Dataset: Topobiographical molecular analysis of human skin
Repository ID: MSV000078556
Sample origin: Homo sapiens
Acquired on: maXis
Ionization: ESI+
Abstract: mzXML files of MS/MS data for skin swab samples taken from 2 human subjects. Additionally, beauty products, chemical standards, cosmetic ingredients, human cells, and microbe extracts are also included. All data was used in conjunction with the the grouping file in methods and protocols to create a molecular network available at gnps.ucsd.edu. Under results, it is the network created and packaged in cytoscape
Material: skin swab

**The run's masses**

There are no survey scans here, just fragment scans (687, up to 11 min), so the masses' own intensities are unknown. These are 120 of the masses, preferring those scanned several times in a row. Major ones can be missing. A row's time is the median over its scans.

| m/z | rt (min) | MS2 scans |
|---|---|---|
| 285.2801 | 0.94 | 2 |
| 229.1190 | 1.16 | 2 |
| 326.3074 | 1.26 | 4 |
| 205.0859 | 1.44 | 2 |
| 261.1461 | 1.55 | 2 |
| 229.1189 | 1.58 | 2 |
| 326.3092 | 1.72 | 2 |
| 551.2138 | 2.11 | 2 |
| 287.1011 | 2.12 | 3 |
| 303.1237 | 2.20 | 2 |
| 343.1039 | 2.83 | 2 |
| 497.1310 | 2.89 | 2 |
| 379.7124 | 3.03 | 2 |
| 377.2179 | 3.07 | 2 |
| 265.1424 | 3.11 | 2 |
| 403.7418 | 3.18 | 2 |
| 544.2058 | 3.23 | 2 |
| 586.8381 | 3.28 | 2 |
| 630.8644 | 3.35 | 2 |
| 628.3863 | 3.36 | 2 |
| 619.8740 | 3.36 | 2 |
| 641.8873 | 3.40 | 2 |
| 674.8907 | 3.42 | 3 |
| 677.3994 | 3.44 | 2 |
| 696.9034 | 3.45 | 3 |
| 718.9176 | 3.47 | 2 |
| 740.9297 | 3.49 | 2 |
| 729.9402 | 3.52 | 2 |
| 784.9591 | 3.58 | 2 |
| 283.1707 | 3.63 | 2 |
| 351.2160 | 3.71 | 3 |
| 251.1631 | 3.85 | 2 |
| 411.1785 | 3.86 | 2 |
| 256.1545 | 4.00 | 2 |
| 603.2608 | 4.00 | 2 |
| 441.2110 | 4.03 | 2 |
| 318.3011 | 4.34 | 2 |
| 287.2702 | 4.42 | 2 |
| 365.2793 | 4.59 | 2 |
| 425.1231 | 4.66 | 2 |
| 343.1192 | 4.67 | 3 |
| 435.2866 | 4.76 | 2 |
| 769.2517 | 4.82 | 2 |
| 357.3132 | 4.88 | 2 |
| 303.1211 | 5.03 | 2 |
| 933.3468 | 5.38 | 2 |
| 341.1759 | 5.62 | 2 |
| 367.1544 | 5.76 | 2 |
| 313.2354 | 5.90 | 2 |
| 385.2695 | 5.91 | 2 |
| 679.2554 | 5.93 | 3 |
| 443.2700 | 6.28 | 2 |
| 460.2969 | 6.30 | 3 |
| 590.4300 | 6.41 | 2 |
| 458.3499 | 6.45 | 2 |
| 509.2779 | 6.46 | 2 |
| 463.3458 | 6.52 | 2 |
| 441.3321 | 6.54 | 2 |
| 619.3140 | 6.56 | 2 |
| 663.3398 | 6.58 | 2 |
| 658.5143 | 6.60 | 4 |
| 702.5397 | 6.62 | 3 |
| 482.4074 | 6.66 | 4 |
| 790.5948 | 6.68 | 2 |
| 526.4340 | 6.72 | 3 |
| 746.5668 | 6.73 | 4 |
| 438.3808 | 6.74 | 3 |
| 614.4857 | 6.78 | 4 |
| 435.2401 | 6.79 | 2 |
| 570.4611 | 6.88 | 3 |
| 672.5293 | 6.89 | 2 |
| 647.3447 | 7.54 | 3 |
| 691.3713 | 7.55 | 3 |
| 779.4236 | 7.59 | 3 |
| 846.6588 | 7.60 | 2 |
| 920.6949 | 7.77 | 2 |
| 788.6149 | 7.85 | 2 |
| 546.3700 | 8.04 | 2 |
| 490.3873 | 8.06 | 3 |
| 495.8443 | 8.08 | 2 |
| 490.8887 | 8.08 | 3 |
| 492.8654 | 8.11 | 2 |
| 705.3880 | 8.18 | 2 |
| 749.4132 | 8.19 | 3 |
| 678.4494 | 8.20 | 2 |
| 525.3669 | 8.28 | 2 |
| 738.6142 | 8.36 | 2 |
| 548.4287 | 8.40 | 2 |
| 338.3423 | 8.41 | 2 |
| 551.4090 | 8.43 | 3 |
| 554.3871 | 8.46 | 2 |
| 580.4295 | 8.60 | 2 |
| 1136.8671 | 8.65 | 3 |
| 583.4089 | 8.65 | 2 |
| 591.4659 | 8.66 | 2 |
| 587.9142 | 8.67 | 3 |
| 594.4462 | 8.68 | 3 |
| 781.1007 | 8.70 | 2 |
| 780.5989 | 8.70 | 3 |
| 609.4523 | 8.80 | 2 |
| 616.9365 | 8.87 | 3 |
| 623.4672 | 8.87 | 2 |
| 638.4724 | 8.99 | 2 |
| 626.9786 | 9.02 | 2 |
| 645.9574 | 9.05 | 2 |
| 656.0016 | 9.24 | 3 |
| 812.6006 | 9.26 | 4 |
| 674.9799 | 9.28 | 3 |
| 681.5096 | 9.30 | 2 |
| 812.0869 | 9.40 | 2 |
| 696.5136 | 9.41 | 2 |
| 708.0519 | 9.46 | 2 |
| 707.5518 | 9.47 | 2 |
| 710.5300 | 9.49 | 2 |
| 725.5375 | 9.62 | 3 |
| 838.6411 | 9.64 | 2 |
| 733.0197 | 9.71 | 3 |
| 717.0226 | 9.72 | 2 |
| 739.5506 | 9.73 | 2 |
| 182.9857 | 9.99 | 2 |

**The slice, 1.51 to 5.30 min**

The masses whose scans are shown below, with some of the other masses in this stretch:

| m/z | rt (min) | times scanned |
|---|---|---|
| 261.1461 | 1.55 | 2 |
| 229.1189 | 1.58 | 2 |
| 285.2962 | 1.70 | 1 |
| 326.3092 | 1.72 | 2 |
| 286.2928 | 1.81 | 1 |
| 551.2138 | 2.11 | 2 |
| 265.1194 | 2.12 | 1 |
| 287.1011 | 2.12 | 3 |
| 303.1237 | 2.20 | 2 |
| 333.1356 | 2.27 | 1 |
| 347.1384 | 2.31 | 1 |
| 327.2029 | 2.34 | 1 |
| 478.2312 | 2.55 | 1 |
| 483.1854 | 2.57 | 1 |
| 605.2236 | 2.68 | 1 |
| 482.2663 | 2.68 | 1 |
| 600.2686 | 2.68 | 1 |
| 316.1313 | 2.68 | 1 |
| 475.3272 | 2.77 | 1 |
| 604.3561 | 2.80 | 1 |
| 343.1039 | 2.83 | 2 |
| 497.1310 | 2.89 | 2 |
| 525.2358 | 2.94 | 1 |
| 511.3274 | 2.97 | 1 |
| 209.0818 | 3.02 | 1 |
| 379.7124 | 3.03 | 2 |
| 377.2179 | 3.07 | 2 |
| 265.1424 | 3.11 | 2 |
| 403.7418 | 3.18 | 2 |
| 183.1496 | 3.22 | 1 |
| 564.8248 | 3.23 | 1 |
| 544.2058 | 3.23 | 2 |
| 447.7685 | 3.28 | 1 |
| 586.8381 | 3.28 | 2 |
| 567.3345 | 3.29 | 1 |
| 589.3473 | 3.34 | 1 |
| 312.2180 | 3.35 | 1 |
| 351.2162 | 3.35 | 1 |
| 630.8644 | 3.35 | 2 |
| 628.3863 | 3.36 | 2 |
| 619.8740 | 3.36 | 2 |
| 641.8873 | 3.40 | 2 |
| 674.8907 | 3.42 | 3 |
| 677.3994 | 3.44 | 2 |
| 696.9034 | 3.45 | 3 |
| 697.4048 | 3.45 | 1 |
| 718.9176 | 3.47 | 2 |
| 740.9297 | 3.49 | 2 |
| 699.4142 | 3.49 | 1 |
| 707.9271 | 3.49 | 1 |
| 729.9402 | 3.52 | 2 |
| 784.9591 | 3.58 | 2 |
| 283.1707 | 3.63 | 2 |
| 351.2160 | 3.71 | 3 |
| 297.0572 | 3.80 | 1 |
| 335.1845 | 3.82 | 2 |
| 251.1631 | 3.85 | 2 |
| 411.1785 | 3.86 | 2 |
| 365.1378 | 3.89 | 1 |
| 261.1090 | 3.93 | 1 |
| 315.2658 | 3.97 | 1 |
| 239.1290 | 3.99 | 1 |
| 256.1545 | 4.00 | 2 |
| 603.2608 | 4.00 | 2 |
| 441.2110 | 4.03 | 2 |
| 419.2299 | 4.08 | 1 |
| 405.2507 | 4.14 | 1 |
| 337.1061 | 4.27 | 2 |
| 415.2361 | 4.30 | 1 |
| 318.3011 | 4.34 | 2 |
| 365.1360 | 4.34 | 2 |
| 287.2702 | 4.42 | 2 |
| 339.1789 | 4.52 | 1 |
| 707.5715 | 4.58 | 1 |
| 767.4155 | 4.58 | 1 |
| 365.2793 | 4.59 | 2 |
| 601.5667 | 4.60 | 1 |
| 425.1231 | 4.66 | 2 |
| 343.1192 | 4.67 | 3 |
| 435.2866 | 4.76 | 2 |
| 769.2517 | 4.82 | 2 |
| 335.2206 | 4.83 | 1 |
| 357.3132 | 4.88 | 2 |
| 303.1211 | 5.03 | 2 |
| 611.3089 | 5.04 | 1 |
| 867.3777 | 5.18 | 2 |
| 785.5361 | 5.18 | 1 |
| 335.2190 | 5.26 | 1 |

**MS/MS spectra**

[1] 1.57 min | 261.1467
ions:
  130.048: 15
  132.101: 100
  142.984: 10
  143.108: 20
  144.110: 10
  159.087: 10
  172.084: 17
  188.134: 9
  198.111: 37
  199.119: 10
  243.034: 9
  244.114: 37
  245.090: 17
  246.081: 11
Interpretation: Peaks explained: 198.111 C10H16NO3+, 132.101 C6H14NO2+. Tentative composition C11H21N2O5+. Class: Carboxylic acids and derivatives.
Possible structures for C11H20N2O5 [M+H]+ (probability):
2-[[(4S)-4-amino-4-carboxybutanoyl]amino]hexanoic acid, CCCCC(NC(=O)CCC(N)C(=O)O)C(=O)O (22%)
gamma-Glu-Ile, CCC(C)C(NC(=O)CCC(N)C(=O)O)C(=O)O (17%)
gamma-Glutamylleucine, CC(C)CC(NC(=O)CCC(N)C(=O)O)C(=O)O (7%)
none of these (54%)

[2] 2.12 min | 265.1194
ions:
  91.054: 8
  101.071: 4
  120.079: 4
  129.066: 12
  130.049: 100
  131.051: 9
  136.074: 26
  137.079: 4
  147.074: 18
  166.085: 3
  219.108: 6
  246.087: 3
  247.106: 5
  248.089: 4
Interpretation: Assigned ions: 147.074 C5H11N2O3+, 136.074 C8H10NO+, 130.049 C5H8NO3+, 129.066 C5H9N2O2+. [M+H]+ of C13H16N2O4: Phenylacetylglutamine, NC(=O)CCC(NC(=O)Cc1ccccc1)C(=O)O. Class: Carboxylic acids and derivatives.
Possible structures for C13H16N2O4 [M+H]+ (probability):
Phenylacetylglutamine, NC(=O)CCC(NC(=O)Cc1ccccc1)C(=O)O (90%)
none of these (10%)

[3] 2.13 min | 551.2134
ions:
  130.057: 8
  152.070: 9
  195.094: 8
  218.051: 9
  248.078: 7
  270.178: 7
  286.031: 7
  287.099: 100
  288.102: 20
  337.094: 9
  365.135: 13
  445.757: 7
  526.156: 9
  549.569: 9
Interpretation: Elutes with scan 2, and together they fit one molecule, C13H16N2O4, as [M+H]+ there and [2M+Na]+ here. [2M+Na]+ of C13H16N2O4, probably Phenylacetylglutamine, NC(=O)CCC(NC(=O)Cc1ccccc1)C(=O)O. Class: Carboxylic acids and derivatives. Another ion of the same compound would help confirm this.

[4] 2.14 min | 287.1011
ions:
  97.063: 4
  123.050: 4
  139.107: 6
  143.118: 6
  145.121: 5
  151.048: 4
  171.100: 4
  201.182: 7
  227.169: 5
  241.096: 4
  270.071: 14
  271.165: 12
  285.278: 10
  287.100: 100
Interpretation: Appears at about the same time as scan 2, and the two masses fit one molecule, C13H16N2O4, as [M+H]+ there and [M+Na]+ here. So this ion is probably C13H16N2NaO4+.

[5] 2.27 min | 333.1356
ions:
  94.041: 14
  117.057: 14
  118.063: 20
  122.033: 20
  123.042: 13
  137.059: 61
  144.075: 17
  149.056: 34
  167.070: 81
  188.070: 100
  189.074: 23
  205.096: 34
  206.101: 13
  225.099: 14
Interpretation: Tentative composition C18H21O6+. A better scan would help confirm this.

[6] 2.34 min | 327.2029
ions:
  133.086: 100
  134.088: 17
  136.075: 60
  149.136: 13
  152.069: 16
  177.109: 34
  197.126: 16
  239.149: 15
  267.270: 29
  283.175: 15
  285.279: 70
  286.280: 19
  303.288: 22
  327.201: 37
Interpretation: Assigned ions: 177.109 C8H17O4+, 133.086 C6H13O3+. Tentatively heptaethylene glycol, OCCOCCOCCOCCOCCOCCOCCO (C14H30O8, [M+H]+). Much of the strong signal is not assigned to this ion.

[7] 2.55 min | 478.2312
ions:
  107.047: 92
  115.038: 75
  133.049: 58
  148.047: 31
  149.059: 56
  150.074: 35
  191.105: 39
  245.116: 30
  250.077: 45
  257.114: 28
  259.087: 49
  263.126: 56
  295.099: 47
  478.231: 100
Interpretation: Tentative composition C21H36NO11+.

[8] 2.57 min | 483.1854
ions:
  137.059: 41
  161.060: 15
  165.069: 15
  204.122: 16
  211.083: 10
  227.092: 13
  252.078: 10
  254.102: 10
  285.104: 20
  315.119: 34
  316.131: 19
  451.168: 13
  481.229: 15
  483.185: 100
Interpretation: [M+Na]+ of C21H32O11; a weak lead is CC(CCc1ccc(O)cc1)OC1OC(COC2OCC(O)(CO)C2O)C(O)C(O)C1O or something close to it. Another ion of the same compound would help confirm this.

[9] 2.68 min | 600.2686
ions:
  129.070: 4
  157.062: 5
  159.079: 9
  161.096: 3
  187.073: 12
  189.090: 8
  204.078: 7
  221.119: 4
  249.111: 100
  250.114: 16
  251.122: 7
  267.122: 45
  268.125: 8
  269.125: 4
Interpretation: [M+NH4]+ of C28H38O13; a weak lead is Lyoniresinol 9'-glucoside, COc1cc(C2c3c(cc(OC)c(O)c3OC)CC(CO)C2COC2OC(CO)C(O)C(O)C2O)cc(OC)c1O or something close to it. Class: Lignan glycosides.

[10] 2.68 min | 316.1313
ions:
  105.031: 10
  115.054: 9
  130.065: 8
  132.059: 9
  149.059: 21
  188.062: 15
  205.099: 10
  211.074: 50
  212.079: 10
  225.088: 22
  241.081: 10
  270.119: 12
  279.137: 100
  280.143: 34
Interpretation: Likely metal adduct ion.

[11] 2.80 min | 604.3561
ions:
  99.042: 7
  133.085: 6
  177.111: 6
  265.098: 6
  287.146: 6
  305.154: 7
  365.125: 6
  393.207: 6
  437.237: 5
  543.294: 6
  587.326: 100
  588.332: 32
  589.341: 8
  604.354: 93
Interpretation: Mass differences fit NH3 to 587.326. Tentative composition C26H54NO14+. A better scan would help confirm this.

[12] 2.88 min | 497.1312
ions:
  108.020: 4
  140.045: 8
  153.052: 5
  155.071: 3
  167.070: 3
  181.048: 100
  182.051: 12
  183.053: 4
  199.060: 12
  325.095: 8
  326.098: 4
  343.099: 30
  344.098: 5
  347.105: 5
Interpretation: Ion C22H25O13+, likely [M+H]+ of C22H24O13; structure open. Class: Tannins.
Possible structures for C22H24O13 [M+H]+ (probability):
COc1cc(C(=O)OCC2OC(Oc3ccc(O)c(C(=O)O)c3)C(O)C(O)C2O)cc(OC)c1O (24%)
none of these (76%)

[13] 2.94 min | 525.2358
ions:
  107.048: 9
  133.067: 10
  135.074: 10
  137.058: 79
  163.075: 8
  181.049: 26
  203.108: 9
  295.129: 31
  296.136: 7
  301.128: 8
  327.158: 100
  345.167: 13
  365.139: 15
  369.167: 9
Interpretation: Tentative composition C26H37O11+.
Possible structures for C26H36O11 [M+H]+ (probability):
Secoisolariciresinol monoglucoside, COc1cc(CC(CO)C(COC2OC(CO)C(O)C(O)C2O)Cc2ccc(O)c(OC)c2)ccc1O (38%)
COc1cc(CC(CO)C(CO)Cc2ccc(OC3OC(CO)C(O)C(O)C3O)c(OC)c2)ccc1O (5%)
none of these (57%)

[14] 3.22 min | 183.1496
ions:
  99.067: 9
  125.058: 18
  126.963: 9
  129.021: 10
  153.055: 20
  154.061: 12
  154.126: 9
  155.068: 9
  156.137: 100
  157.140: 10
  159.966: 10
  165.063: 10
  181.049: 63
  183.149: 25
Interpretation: Tentative composition C10H19N2O+. A better scan would help confirm this.

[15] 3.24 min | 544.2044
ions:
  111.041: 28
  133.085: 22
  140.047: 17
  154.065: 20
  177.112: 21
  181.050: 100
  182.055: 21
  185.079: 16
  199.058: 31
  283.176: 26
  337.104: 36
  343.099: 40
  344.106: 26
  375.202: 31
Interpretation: Tentative composition C24H34NO13+. A better scan would help confirm this.

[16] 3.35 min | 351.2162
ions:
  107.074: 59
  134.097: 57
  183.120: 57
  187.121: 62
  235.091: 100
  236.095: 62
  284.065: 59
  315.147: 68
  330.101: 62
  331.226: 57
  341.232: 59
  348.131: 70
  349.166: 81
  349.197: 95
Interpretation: Tentative composition C20H31O5+. A better scan would help confirm this.

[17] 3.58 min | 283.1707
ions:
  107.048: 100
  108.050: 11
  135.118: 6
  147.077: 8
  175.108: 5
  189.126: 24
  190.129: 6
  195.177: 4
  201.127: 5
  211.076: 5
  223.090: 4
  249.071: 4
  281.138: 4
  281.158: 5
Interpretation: Peaks explained: 211.076 C14H11O2+, 201.127 C14H17O+, 189.126 C13H17O+, 135.118 C10H15+, 107.048 C7H7O+. Tentative composition C19H23O2+.

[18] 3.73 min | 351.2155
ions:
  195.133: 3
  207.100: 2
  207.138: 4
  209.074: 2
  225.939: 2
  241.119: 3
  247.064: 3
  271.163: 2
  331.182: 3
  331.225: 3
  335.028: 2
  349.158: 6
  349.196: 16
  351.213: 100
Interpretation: Tentative composition C18H32NaO5+. Another ion of the same compound would help confirm this.

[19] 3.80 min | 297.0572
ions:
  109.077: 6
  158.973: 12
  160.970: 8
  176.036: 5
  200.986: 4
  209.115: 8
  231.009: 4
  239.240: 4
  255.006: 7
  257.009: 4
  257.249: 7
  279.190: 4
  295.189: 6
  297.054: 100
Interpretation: Tentative composition C14H15Cl2N2O+.

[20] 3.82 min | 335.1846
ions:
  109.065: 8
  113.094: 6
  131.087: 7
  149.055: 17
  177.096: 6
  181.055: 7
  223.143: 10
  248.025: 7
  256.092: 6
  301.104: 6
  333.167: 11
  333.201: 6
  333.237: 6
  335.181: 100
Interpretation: Tentative composition C17H28NaO5+. Another ion of the same compound would help confirm this.

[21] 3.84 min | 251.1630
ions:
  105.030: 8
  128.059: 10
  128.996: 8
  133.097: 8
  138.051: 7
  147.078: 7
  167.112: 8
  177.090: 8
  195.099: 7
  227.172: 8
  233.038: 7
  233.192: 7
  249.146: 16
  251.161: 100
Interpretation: Mass differences fit C4H8 to 195.099. Tentative composition C15H23O3+. A better scan would help confirm this.

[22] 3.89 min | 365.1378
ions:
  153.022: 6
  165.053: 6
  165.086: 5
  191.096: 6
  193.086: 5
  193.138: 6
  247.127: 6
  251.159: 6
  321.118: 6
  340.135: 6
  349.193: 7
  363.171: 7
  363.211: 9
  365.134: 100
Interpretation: Tentative composition C20H22NaO5+. Another ion of the same compound would help confirm this.

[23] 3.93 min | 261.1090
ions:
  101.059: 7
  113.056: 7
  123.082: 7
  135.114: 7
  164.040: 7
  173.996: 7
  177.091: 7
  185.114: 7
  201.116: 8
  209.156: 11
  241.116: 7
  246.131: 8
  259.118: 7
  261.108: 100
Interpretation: The ion is C13H18NaO4+. Another ion of the same compound would help confirm this.

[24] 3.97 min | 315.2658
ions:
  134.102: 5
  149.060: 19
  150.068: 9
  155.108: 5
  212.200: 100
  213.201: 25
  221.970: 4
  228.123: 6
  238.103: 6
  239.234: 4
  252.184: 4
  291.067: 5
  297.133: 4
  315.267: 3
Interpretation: The ion is C17H35N2O3+. A better scan would help confirm this.
Possible structures for C17H34N2O3 [M+H]+ (probability):
2-[3-(decanoylamino)propyl-dimethylazaniumyl]acetate, CCCCCCCCCC(=O)NCCC[N+](C)(C)CC(=O)[O-] (43%)
none of these (57%)

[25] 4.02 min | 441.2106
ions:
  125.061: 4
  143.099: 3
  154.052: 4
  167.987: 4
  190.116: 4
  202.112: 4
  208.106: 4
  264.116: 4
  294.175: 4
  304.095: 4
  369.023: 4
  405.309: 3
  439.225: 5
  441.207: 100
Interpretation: Tentative composition C20H34NaO9+. Another ion of the same compound would help confirm this.

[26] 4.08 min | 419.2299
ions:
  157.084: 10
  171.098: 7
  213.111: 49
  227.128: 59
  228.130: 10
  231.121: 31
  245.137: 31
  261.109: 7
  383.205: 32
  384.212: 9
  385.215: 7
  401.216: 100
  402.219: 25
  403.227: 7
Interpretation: Mass differences fit H2O to 401.216, 2 H2O to 383.205. Tentative composition C20H35O9+.

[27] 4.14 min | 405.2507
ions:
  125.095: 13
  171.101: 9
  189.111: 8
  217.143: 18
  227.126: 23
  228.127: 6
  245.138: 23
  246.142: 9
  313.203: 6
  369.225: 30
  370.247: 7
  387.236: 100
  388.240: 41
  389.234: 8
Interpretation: Mass differences fit H2O to 387.236. Tentative composition C20H37O8+.

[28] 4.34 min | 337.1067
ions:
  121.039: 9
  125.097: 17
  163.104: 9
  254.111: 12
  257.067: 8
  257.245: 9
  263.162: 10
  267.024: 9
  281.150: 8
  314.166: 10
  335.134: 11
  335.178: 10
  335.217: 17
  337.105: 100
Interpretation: Tentative composition C18H18NaO5+. Another ion of the same compound would help confirm this.

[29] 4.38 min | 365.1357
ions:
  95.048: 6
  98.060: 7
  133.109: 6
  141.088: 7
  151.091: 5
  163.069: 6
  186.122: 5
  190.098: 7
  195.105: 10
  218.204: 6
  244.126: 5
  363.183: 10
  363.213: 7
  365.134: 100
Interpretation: Tentative composition C20H22NaO5+. Another ion of the same compound would help confirm this.

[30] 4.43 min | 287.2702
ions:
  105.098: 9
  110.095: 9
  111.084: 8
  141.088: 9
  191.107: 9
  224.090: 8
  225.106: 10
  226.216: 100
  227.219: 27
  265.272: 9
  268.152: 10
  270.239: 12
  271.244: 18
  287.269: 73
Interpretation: Tentative composition C16H35N2O2+.
Possible structures for C16H34N2O2 [M+H]+ (probability):
N-[2-(2-hydroxyethylamino)ethyl]dodecanamide, CCCCCCCCCCCC(=O)NCCNCCO (15%)
none of these (85%)

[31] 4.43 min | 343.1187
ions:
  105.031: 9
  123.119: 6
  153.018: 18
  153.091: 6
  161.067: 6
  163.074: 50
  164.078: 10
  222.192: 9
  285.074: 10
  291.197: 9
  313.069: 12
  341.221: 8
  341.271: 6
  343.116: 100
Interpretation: Tentative composition C19H19O6+. A better scan would help confirm this.

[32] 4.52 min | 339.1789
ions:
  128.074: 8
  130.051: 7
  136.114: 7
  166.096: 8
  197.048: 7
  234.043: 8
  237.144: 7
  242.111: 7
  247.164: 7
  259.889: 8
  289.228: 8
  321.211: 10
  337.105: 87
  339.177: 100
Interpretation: Tentative composition C16H28NaO6+. Another ion of the same compound would help confirm this.

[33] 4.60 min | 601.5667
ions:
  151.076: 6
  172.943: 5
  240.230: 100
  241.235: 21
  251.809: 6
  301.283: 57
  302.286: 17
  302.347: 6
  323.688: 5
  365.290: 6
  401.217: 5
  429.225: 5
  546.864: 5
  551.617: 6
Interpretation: Tentative composition C34H73N4O4+.

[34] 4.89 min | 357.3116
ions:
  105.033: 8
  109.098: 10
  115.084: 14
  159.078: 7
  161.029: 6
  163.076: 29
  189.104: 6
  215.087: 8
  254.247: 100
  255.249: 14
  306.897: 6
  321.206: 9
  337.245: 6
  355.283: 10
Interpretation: [M+H]+ of C20H40N2O3; a weak lead is carboxymethyl-dimethyl-[3-(tridecanoylamino)propyl]azanium, CCCCCCCCCCCCC(=O)NCCC[N+](C)(C)CC(=O)[O-] or something close to it. A better scan would help confirm this.

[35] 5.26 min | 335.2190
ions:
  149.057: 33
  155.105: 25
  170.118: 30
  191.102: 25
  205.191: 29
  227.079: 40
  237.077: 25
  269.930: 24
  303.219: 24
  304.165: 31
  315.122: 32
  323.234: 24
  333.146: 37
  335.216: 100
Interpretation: Tentative composition C20H31O4+. A better scan would help confirm this. Much of the strong signal is not assigned to this ion.

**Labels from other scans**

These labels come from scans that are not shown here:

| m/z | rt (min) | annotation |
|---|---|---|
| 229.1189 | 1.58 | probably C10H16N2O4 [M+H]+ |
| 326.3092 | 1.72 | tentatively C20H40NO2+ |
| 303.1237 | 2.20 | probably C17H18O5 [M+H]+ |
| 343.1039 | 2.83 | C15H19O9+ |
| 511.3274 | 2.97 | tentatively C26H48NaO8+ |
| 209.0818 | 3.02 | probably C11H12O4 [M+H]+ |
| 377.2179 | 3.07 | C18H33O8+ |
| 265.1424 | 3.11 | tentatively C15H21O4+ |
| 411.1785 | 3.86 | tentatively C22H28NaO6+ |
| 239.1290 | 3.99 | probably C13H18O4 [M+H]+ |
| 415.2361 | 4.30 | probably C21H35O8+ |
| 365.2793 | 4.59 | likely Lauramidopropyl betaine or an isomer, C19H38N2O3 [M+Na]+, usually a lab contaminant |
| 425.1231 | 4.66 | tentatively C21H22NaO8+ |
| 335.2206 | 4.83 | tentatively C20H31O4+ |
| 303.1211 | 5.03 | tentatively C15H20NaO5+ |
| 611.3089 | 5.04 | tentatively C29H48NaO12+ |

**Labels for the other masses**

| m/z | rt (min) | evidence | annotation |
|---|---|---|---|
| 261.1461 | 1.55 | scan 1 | tentatively C11H21N2O5+ |
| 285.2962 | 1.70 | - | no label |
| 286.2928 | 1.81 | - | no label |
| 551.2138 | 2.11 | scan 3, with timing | probably [2M+Na]+ of the molecule that gives 265.1194 (Phenylacetylglutamine) |
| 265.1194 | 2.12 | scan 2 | Phenylacetylglutamine, C13H16N2O4 [M+H]+ |
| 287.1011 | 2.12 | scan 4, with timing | probably [M+Na]+ of the molecule that gives 265.1194 (Phenylacetylglutamine) |
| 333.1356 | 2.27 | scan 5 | tentatively C18H21O6+ |
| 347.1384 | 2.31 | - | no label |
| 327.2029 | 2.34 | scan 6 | tentatively heptaethylene glycol, C14H30O8 [M+H]+ (the spectrum may be mixed), usually a lab contaminant |
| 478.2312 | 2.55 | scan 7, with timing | probably [M+NH4]+ of the molecule that gives 483.1854 (C21H32O11) |
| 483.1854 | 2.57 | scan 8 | tentatively CC(CCc1ccc(O)cc1)OC1OC(COC2OCC(O)(CO)C2O)C(O)C(O)C1O or an isomer, C21H32O11 [M+Na]+ |
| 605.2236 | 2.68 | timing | probably [M+Na]+ of the molecule that gives 600.2686 (tentatively Lyoniresinol 9'-glucoside or an isomer) |
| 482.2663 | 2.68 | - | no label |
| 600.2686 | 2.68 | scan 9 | tentatively Lyoniresinol 9'-glucoside or an isomer, C28H38O13 [M+NH4]+ |
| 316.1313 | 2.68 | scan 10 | probably a metal adduct ion |
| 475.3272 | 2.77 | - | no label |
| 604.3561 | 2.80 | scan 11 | tentatively C26H54NO14+ |
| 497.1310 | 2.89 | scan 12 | probably C22H24O13 [M+H]+ |
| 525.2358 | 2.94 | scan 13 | tentatively C26H37O11+ |
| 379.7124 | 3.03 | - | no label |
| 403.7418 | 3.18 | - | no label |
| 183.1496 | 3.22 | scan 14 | tentatively C10H19N2O+ |
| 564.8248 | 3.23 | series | probably a PEG-type polymer or detergent, one of a series with steps of C2H4O |
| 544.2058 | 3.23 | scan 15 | tentatively C24H34NO13+ |
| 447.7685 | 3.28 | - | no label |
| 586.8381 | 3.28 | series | probably a PEG-type polymer or detergent, one of a series with steps of C2H4O |
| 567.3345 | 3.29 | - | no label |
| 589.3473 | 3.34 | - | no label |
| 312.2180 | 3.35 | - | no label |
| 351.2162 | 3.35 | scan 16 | tentatively C20H31O5+ |
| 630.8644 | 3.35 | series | probably a PEG-type polymer or detergent, one of a series with steps of C2H4O |
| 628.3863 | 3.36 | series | probably a PEG-type polymer or detergent, one of a series with steps of C2H4O |
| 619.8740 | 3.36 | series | probably a PEG-type polymer or detergent, one of a series with steps of C2H4O |
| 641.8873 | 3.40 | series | probably a PEG-type polymer or detergent, one of a series with steps of C2H4O |
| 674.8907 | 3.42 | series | probably a PEG-type polymer or detergent, one of a series with steps of C2H4O |
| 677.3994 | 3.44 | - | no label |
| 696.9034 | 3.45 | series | probably a PEG-type polymer or detergent, one of a series with steps of C2H4O |
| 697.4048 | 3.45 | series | probably a PEG-type polymer or detergent, one of a series with steps of C2H4O |
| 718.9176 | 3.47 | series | probably a PEG-type polymer or detergent, one of a series with steps of C2H4O |
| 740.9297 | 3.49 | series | probably a PEG-type polymer or detergent, one of a series with steps of C2H4O |
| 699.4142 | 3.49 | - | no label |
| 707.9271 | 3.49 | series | probably a PEG-type polymer or detergent, one of a series with steps of C2H4O |
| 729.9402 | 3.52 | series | probably a PEG-type polymer or detergent, one of a series with steps of C2H4O |
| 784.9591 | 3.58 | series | probably a PEG-type polymer or detergent, one of a series with steps of C2H4O |
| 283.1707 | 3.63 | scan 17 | tentatively C19H23O2+ |
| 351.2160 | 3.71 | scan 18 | tentatively C18H32NaO5+ |
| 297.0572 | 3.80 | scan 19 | tentatively C14H15Cl2N2O+ |
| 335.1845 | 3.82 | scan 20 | tentatively C17H28NaO5+ |
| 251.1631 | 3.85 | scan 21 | tentatively C15H23O3+ |
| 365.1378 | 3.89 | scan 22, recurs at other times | tentatively C20H22NaO5+ (perhaps background, or a peak's tail) |
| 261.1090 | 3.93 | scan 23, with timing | probably [M+Na]+ of the molecule that gives 239.1290 (C13H18O4) |
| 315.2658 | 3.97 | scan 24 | probably C17H35N2O3+ |
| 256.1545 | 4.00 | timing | probably [M+NH4]+ of the molecule that gives 239.1290 (C13H18O4) |
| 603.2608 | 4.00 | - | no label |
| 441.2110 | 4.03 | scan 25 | tentatively C20H34NaO9+ |
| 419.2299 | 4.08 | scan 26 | tentatively C20H35O9+ |
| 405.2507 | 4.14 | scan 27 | tentatively C20H37O8+ |
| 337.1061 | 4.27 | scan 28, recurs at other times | tentatively C18H18NaO5+ (perhaps background, or a peak's tail) |
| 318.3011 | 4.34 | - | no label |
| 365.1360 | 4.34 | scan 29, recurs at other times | tentatively C20H22NaO5+ (perhaps background, or a peak's tail) |
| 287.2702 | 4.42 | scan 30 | tentatively C16H35N2O2+ |
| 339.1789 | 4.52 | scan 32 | tentatively C16H28NaO6+ |
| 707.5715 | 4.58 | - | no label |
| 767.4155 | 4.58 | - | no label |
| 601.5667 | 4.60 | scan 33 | tentatively C34H73N4O4+ |
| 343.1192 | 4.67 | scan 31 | tentatively C19H19O6+ |
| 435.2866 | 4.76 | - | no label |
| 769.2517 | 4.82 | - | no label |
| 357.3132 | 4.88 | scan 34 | tentatively carboxymethyl-dimethyl-[3-(tridecanoylamino)propyl]azanium or an isomer, C20H40N2O3 [M+H]+, usually a lab contaminant |
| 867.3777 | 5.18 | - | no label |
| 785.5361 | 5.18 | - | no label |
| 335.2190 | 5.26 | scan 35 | tentatively C20H31O4+ (the spectrum may be mixed) |

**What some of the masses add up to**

- At 2.12 min, 3 masses probably come from one molecule, Phenylacetylglutamine (C13H16N2O4): 265.1194 [M+H]+, 287.1011 [M+Na]+ and 551.2138 [2M+Na]+.
- At 2.57 min, 2 masses probably come from one molecule, tentatively CC(CCc1ccc(O)cc1)OC1OC(COC2OCC(O)(CO)C2O)C(O)C(O)C1O or an isomer (C21H32O11): 483.1854 [M+Na]+ and 478.2312 [M+NH4]+.
- At 2.68 min, 2 masses probably come from one molecule, tentatively Lyoniresinol 9'-glucoside or an isomer (C28H38O13): 600.2686 [M+NH4]+ and 605.2236 [M+Na]+.
- At 3.99 min, 3 masses probably come from one molecule, C13H18O4: 239.1290 [M+H]+, 261.1090 [M+Na]+ and 256.1545 [M+NH4]+.